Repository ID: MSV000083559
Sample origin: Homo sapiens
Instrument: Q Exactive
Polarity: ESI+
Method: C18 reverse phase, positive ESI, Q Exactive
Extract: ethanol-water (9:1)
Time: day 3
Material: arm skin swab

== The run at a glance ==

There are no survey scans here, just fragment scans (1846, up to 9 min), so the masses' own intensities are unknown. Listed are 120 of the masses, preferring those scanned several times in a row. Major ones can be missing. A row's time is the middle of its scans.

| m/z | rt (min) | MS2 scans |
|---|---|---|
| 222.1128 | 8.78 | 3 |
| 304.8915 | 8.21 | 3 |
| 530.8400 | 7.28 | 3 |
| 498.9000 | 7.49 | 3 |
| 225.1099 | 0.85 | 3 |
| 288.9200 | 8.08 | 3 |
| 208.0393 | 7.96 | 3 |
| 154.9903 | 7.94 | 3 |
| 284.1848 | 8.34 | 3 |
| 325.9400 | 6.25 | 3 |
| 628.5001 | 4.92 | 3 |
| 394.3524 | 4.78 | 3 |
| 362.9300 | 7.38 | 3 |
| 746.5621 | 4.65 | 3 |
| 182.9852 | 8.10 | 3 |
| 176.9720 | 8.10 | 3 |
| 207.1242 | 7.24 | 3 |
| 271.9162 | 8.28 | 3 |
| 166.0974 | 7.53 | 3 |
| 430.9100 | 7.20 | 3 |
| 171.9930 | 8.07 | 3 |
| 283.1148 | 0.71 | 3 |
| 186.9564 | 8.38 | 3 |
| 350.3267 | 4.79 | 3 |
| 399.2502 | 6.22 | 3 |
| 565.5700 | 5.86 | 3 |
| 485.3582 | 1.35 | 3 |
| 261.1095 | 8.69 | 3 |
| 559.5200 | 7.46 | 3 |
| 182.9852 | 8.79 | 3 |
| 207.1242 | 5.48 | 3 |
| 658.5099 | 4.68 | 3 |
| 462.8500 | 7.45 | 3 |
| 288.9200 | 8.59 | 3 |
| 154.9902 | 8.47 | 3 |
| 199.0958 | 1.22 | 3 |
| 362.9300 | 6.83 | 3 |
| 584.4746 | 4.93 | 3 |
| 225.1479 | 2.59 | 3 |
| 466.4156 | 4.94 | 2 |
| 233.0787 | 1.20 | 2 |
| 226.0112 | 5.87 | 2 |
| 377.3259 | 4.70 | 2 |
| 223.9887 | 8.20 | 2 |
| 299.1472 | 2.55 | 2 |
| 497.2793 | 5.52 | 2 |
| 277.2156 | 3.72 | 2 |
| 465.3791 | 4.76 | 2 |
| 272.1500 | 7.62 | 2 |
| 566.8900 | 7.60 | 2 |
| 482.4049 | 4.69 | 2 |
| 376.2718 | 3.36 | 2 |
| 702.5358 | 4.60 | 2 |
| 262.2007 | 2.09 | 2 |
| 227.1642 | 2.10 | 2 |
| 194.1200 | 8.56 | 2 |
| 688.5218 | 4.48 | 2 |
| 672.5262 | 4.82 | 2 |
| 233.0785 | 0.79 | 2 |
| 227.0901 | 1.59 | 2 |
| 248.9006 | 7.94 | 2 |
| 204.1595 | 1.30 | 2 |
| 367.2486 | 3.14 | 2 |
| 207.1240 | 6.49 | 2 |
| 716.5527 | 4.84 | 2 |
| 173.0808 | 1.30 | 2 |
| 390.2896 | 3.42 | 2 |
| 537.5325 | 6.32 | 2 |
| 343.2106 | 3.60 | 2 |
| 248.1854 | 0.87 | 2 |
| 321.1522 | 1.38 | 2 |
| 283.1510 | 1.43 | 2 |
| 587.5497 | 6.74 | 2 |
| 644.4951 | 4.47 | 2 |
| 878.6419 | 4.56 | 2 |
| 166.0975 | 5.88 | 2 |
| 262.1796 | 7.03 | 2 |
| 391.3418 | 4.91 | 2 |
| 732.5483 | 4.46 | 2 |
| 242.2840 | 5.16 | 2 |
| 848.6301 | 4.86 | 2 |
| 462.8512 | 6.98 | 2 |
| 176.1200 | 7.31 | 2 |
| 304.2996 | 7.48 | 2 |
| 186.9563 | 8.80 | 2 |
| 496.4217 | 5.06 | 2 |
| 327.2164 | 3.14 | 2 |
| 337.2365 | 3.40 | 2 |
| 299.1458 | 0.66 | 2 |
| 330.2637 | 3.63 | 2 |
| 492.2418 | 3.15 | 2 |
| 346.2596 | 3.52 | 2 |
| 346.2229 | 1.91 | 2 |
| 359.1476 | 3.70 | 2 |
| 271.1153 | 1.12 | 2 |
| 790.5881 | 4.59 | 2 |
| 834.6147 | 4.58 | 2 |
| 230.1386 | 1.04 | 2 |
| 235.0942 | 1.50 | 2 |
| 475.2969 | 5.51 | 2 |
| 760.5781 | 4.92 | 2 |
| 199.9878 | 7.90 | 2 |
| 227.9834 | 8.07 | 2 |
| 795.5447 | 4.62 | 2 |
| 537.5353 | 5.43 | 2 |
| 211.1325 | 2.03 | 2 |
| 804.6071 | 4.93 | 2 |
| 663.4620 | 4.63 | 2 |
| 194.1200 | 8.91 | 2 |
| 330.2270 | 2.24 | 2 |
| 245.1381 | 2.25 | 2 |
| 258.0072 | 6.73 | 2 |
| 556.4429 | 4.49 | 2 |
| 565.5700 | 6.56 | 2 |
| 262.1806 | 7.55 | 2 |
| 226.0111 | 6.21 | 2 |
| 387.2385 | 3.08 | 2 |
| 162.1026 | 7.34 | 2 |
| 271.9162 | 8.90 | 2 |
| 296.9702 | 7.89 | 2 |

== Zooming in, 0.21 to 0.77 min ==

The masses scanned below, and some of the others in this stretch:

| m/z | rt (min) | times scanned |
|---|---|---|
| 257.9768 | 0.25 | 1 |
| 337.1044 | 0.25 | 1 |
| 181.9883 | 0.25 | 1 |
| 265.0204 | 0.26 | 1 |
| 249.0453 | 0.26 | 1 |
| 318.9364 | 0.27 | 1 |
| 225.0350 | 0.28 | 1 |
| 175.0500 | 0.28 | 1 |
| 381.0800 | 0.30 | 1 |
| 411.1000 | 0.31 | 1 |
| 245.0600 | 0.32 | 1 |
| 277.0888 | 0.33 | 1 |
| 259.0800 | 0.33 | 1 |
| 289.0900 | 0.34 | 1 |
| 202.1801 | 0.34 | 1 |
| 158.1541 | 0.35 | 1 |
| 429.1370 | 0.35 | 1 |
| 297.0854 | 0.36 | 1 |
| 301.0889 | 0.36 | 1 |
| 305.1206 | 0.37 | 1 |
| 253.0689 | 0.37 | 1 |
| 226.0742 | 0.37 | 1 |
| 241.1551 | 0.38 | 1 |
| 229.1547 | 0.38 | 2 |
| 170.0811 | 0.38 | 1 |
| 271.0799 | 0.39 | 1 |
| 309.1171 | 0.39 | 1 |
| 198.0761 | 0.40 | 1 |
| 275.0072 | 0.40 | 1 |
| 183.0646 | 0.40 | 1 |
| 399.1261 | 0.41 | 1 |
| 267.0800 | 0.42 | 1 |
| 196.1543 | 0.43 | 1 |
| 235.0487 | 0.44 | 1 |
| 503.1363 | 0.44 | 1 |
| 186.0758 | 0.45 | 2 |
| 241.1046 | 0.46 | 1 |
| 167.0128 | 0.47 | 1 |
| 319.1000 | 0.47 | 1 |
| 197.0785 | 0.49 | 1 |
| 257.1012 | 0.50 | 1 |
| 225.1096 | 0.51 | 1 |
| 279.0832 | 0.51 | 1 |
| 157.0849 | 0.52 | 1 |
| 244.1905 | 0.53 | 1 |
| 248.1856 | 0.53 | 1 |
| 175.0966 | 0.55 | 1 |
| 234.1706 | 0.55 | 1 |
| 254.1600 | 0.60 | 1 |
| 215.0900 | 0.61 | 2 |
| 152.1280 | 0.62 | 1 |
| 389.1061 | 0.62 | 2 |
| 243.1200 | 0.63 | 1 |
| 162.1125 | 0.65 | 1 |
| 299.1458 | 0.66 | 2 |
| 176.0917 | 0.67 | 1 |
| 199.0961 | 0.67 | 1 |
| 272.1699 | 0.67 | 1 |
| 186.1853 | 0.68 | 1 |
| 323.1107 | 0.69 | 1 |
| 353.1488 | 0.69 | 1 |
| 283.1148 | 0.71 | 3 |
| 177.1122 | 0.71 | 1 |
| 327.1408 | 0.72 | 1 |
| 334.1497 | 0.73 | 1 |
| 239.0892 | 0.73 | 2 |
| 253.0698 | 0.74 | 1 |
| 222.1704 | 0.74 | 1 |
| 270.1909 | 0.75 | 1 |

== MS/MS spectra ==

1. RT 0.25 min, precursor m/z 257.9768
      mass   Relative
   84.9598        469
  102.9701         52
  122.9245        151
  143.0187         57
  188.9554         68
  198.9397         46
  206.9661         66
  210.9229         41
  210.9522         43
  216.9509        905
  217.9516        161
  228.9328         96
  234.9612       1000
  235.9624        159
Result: Reads as inorganic or metal-containing ion. Estimated probability 0.80.

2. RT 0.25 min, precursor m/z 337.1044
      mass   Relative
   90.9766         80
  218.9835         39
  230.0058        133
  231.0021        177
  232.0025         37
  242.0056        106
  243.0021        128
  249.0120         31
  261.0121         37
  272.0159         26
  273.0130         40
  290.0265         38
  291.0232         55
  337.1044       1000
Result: Ion formula probably C18H18NaO5+. Another ion of the same compound would help confirm this.

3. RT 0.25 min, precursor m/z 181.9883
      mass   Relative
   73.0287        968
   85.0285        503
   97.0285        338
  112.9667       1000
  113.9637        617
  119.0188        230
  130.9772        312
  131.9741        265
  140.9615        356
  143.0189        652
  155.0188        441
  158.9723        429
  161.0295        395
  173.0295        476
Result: Reads as inorganic or metal-containing ion. A better scan would help confirm this. Estimated probability 0.78.

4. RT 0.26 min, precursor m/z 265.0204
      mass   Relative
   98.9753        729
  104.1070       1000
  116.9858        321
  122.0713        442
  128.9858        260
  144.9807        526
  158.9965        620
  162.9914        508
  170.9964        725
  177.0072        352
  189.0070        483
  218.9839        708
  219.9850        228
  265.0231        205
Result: Formula: undetermined. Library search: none.

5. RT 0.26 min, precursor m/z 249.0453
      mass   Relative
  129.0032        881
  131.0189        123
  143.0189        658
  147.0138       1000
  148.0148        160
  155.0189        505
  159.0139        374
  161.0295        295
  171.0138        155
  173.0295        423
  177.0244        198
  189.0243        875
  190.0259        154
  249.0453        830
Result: Precursor loses C2H4O2 to 189.0243. Formula: undetermined. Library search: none.

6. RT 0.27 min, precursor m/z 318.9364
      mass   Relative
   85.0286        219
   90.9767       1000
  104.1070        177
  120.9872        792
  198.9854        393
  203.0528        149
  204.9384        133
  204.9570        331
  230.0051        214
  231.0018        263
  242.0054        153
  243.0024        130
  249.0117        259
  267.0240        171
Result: Reads as inorganic or metal-containing ion. A better scan would help confirm this. Estimated probability 0.73.

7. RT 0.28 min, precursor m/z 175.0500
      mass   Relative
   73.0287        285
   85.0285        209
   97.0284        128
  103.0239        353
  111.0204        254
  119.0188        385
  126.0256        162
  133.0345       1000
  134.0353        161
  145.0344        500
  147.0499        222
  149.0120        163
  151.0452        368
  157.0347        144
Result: Low-mass fragments fit 73.0287 C3H5O2+. Formula: undetermined. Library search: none.

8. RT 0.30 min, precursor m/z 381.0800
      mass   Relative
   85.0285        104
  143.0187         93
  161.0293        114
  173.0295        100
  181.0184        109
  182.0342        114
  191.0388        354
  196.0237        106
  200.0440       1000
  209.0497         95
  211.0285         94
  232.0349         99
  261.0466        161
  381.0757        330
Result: Ion formula probably C12H22KO11+. A better scan would help confirm this. Estimated probability 0.76.
Peak assignments: m/z 85.0285 C4H5O2+; m/z 261.0466 C6H13O11+; m/z 381.0757 precursor

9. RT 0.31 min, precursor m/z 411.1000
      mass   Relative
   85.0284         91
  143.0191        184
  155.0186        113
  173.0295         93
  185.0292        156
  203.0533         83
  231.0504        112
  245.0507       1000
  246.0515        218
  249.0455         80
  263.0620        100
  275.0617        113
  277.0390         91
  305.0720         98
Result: Low-mass fragments fit 85.0284 C4H5O2+. Candidate ion formulas, none certain: C12H19N4O12+ 0.13. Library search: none.

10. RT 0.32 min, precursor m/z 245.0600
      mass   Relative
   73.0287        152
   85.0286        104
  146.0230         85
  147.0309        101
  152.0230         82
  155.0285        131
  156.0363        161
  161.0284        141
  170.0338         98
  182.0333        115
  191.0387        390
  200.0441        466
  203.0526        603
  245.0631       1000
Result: Low-mass fragments fit 85.0286 C4H5O2+, 73.0287 C3H5O2+. Formula: undetermined. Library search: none.

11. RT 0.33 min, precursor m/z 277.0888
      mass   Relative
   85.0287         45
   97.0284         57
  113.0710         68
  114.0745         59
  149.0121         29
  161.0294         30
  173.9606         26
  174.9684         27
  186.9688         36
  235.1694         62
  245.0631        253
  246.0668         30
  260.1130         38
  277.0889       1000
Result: Ion C9H18NaO8+, likely [M+Na]+ of C9H18O8; structure open.

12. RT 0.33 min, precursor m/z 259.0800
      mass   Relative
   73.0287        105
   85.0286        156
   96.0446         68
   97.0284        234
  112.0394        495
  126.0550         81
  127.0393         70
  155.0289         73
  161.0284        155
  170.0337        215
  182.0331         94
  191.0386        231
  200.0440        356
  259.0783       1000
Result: Ion formula probably C9H16NaO7+. Another ion of the same compound would help confirm this.

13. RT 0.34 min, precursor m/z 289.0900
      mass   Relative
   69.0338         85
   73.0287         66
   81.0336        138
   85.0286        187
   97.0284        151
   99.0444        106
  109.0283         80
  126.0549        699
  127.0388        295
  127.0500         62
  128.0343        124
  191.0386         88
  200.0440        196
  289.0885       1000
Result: Low-mass fragments fit 128.0343 C5H6NO3+, 127.0500 C5H7N2O2+, 99.0444 C5H7O2+, 85.0286 C4H5O2+, 73.0287 C3H5O2+, 69.0338 C4H5O+. Formula: undetermined. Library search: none.

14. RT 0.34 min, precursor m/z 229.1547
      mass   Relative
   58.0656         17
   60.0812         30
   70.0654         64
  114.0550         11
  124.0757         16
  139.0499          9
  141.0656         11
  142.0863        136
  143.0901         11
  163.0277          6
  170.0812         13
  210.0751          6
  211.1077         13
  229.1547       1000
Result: [M]+ of C11H21N2O3; best candidate, uncertain: Tmap, CC(C(=O)N1CCCC1C(=O)[O-])[N+](C)(C)C. Estimated probability 0.70.
Peak assignments: m/z 58.0656 C3H8N+; m/z 60.0812 C3H10N+; m/z 70.0654 C4H8N+; m/z 114.0550 C5H8NO2+; m/z 124.0757 C7H10NO+; m/z 141.0656 C6H9N2O2+ loss of C5H12O; m/z 142.0863 C7H12NO2+ loss of C4H9NO; m/z 170.0812 C8H12NO3+ loss of C3H9N; m/z 229.1547 precursor
Chance of each structure for C11H20N2O3 [M]+: 70% Tmap, CC(C(=O)N1CCCC1C(=O)[O-])[N+](C)(C)C; 30% other

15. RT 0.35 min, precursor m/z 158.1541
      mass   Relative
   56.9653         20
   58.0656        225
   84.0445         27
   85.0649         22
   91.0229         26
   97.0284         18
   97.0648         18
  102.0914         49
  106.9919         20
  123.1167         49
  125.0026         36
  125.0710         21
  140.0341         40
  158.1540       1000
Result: [M+H]+ of C9H19NO; best candidate, uncertain: 2,2,6,6-Tetramethyl-4-piperidinol, CC1(C)CC(O)CC(C)(C)N1. Estimated probability 0.59.
Peak assignments: m/z 58.0656 C3H8N+; m/z 85.0649 C5H9O+ loss of C4H11N; m/z 102.0914 C5H12NO+ loss of C4H8; m/z 123.1167 C9H15+ loss of H2O + NH3; m/z 158.1540 precursor
Chance of each structure for C9H19NO [M+H]+: 59% 2,2,6,6-Tetramethyl-4-piperidinol, CC1(C)CC(O)CC(C)(C)N1; 41% other

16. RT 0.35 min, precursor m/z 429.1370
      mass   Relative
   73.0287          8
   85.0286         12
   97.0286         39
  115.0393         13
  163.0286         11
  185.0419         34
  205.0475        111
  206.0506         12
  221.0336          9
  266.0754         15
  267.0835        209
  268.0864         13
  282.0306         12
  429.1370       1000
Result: [M+Na]+ of C17H26O11; a weak lead is COc1cc(C(O)C(O)CO)cc(OC)c1OC1OC(CO)C(O)C(O)C1O or something close to it. Estimated probability 0.68.
Peak assignments: m/z 85.0286 C4H5O2+; m/z 97.0286 C5H5O2+; m/z 115.0393 C5H7O3+; m/z 185.0419 C6H10NaO5+; m/z 205.0475 C9H10NaO4+; m/z 267.0835 C11H16NaO6+; m/z 429.1370 precursor

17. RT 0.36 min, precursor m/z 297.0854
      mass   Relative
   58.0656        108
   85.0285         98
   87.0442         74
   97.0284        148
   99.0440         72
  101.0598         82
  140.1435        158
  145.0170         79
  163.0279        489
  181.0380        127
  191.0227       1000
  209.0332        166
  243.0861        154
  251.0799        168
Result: Precursor loses CH2O2 to 251.0799. Low-mass fragments fit 87.0442 C4H7O2+, 85.0285 C4H5O2+, 58.0656 C3H8N+. Formula: undetermined. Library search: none.

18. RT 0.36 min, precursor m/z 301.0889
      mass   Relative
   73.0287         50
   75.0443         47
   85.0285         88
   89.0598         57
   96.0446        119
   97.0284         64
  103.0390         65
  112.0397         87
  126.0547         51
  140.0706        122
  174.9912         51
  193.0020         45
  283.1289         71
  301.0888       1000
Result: Composition C11H18NaO8+; not identified further. A better scan would help confirm this.

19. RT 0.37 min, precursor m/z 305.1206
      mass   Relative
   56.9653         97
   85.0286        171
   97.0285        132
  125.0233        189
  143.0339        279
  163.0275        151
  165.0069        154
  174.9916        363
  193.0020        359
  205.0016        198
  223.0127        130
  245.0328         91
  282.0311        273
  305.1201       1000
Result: Low-mass fragments fit 85.0286 C4H5O2+. Formula: undetermined. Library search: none.

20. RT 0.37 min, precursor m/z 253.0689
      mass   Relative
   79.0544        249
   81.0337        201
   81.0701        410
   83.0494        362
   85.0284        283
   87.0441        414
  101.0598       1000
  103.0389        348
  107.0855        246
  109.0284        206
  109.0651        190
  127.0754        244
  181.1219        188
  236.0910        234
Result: Low-mass fragments fit 109.0651 C7H9O+, 107.0855 C8H11+, 103.0389 C4H7O3+, 87.0441 C4H7O2+, 85.0284 C4H5O2+, 81.0701 C6H9+, 79.0544 C6H7+. Formula: undetermined. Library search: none.

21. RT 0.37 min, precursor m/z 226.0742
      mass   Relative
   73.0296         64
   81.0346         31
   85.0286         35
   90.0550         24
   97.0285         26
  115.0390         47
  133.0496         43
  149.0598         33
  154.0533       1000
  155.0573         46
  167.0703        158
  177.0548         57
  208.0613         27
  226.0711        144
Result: Composition C7H16NO5S+; not identified further. Another ion of the same compound would help confirm this. Estimated probability 0.93.
Peak assignments: m/z 115.0390 C5H7O3+; m/z 133.0496 C5H9O4+ loss of C2H7NOS; m/z 154.0533 C4H12NO3S+ loss of C3H4O2

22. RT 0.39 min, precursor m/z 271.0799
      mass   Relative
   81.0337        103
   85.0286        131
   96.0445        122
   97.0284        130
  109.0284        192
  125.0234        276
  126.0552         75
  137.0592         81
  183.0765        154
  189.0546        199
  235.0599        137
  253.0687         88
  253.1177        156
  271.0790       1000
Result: Precursor loses H2O to 253.0687, 2 H2O to 235.0599, C6H10O4 to 125.0234, C6H10O5 to 109.0284. Candidate ion formulas, none certain: C12H15O7+ 0.65. If right, neutral C12H14O7, [M+H]+. If C12H15O7+: peaks explained: 235.0599 C12H11O5+, 189.0546 C11H9O3+, 137.0592 C8H9O2+, 125.0234 C6H5O3+, 109.0284 C6H5O2+, 97.0284 C5H5O2+, 85.0286 C4H5O2+, 81.0337 C5H5O+. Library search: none.

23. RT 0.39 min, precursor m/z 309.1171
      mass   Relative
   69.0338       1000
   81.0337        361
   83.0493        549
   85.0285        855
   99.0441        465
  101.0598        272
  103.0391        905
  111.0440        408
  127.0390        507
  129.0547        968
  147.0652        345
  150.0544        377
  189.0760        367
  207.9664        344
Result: Composition C12H21O9+; not identified further. Estimated probability 0.98.
Peak assignments: m/z 69.0338 C4H5O+; m/z 81.0337 C5H5O+; m/z 83.0493 C5H7O+; m/z 85.0285 C4H5O2+; m/z 99.0441 C5H7O2+; m/z 101.0598 C5H9O2+; m/z 103.0391 C4H7O3+; m/z 111.0440 C6H7O2+; m/z 127.0390 C6H7O3+; m/z 129.0547 C6H9O3+; m/z 147.0652 C6H11O4+; m/z 189.0760 C8H13O5+

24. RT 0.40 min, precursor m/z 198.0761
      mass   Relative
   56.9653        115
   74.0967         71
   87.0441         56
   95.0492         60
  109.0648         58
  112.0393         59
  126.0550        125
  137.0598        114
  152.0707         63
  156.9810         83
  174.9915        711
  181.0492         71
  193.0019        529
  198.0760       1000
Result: Probably not a sample metabolite as such: calcium adduct ion, CaC3H16N3O4+. Estimated probability 0.56.

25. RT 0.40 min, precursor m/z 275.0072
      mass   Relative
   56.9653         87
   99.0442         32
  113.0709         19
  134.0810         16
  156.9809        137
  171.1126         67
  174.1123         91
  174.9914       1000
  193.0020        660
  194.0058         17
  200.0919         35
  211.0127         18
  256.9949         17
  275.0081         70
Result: Reads as metal adduct ion. Estimated probability 0.89.

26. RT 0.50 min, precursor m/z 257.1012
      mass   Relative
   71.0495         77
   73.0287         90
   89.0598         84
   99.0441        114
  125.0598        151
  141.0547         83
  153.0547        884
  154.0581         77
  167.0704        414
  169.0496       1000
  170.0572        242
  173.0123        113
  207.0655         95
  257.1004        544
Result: Ion formula probably C12H17O6+. Estimated probability 0.56.
Peak assignments: m/z 71.0495 C4H7O+; m/z 73.0287 C3H5O2+; m/z 89.0598 C4H9O2+; m/z 99.0441 C5H7O2+; m/z 125.0598 C7H9O2+; m/z 141.0547 C7H9O3+; m/z 153.0547 C8H9O3+; m/z 167.0704 C9H11O3+ loss of C3H6O3; m/z 169.0496 C8H9O4+ loss of C4H8O2; m/z 170.0572 C8H10O4+•; m/z 207.0655 C11H11O4+; m/z 257.1004 precursor

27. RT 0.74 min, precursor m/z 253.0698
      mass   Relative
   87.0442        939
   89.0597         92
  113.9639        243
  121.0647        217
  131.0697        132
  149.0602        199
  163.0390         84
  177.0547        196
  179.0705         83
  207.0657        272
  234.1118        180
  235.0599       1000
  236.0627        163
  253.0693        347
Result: Ion formula probably C12H13O6+. Estimated probability 0.90.
Peak assignments: m/z 87.0442 C4H7O2+; m/z 89.0597 C4H9O2+; m/z 121.0647 C8H9O+; m/z 149.0602 C9H9O2+; m/z 163.0390 C9H7O3+ loss of C3H6O3; m/z 177.0547 C10H9O3+ loss of C2H4O3; m/z 179.0705 C10H11O3+ loss of C2H2O3; m/z 207.0657 C11H11O4+ loss of CH2O2; m/z 235.0599 C12H11O5+ loss of H2O; m/z 253.0693 precursor

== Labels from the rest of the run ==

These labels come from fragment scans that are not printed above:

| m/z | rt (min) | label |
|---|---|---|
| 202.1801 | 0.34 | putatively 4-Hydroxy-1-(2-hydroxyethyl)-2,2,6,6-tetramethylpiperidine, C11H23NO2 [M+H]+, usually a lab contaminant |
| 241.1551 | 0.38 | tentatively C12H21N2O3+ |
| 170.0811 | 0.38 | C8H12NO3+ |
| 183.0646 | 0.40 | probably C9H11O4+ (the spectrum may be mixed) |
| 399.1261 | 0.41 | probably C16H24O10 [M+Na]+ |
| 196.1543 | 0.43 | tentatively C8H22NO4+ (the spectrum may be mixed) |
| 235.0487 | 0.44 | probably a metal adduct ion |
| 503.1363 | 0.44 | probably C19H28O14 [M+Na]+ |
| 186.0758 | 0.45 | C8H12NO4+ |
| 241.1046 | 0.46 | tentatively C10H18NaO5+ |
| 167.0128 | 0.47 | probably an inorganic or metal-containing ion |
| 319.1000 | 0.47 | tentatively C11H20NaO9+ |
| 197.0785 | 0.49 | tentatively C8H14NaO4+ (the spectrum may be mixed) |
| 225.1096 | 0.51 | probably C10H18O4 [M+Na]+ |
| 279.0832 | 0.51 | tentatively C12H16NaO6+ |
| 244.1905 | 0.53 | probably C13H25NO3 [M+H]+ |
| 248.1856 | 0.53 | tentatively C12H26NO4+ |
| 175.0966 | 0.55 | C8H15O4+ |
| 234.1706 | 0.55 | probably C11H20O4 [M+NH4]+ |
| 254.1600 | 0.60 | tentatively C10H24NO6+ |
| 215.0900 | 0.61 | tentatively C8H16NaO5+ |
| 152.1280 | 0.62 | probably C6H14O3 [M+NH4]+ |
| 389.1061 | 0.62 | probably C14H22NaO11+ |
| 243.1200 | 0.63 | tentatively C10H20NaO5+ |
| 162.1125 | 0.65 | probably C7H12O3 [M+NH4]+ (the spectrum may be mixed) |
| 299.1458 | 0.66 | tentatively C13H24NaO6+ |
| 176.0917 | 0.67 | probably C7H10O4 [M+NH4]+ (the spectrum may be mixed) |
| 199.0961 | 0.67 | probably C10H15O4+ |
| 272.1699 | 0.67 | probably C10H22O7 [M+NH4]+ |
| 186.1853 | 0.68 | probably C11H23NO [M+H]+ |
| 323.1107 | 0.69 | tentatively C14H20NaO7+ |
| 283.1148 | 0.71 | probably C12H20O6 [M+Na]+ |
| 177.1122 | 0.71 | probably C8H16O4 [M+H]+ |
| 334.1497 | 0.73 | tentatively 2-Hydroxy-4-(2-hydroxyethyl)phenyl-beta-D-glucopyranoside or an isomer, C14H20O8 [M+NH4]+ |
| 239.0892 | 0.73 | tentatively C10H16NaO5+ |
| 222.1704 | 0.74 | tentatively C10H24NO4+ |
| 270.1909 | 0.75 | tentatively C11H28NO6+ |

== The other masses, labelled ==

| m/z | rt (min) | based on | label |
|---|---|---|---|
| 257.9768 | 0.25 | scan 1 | probably an inorganic or metal-containing ion |
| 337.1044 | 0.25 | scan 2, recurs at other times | tentatively C18H18NaO5+ (perhaps background, or a peak's tail) |
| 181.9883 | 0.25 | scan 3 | probably an inorganic or metal-containing ion |
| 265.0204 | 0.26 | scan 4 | no label |
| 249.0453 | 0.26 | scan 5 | no label |
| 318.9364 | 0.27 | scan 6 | probably an inorganic or metal-containing ion |
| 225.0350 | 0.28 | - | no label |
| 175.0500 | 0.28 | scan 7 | no label |
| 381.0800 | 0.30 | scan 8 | tentatively C12H22KO11+ |
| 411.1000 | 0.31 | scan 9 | no label |
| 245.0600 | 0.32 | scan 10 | no label |
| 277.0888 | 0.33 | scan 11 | probably C9H18O8 [M+Na]+ |
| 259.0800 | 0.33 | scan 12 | tentatively C9H16NaO7+ |
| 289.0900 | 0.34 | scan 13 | no label |
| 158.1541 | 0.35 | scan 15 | tentatively 2,2,6,6-Tetramethyl-4-piperidinol, C9H19NO [M+H]+, usually a lab contaminant |
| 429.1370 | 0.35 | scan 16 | tentatively COc1cc(C(O)C(O)CO)cc(OC)c1OC1OC(CO)C(O)C(O)C1O or an isomer, C17H26O11 [M+Na]+ |
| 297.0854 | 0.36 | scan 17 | no label |
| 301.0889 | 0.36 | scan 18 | probably C11H18NaO8+ |
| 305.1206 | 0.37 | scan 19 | no label |
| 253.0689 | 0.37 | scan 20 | no label |
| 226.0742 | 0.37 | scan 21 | probably C7H16NO5S+ |
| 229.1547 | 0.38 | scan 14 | tentatively Tmap, C11H21N2O3 [M]+ |
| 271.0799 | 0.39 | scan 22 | no label |
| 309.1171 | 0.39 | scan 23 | C12H21O9+ |
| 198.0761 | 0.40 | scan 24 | probably a calcium adduct ion |
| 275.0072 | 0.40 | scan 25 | probably a metal adduct ion |
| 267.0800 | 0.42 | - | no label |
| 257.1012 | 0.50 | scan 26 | tentatively C12H17O6+ |
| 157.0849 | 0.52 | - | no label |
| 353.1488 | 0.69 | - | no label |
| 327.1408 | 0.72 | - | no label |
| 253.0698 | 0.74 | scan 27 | tentatively C12H13O6+ |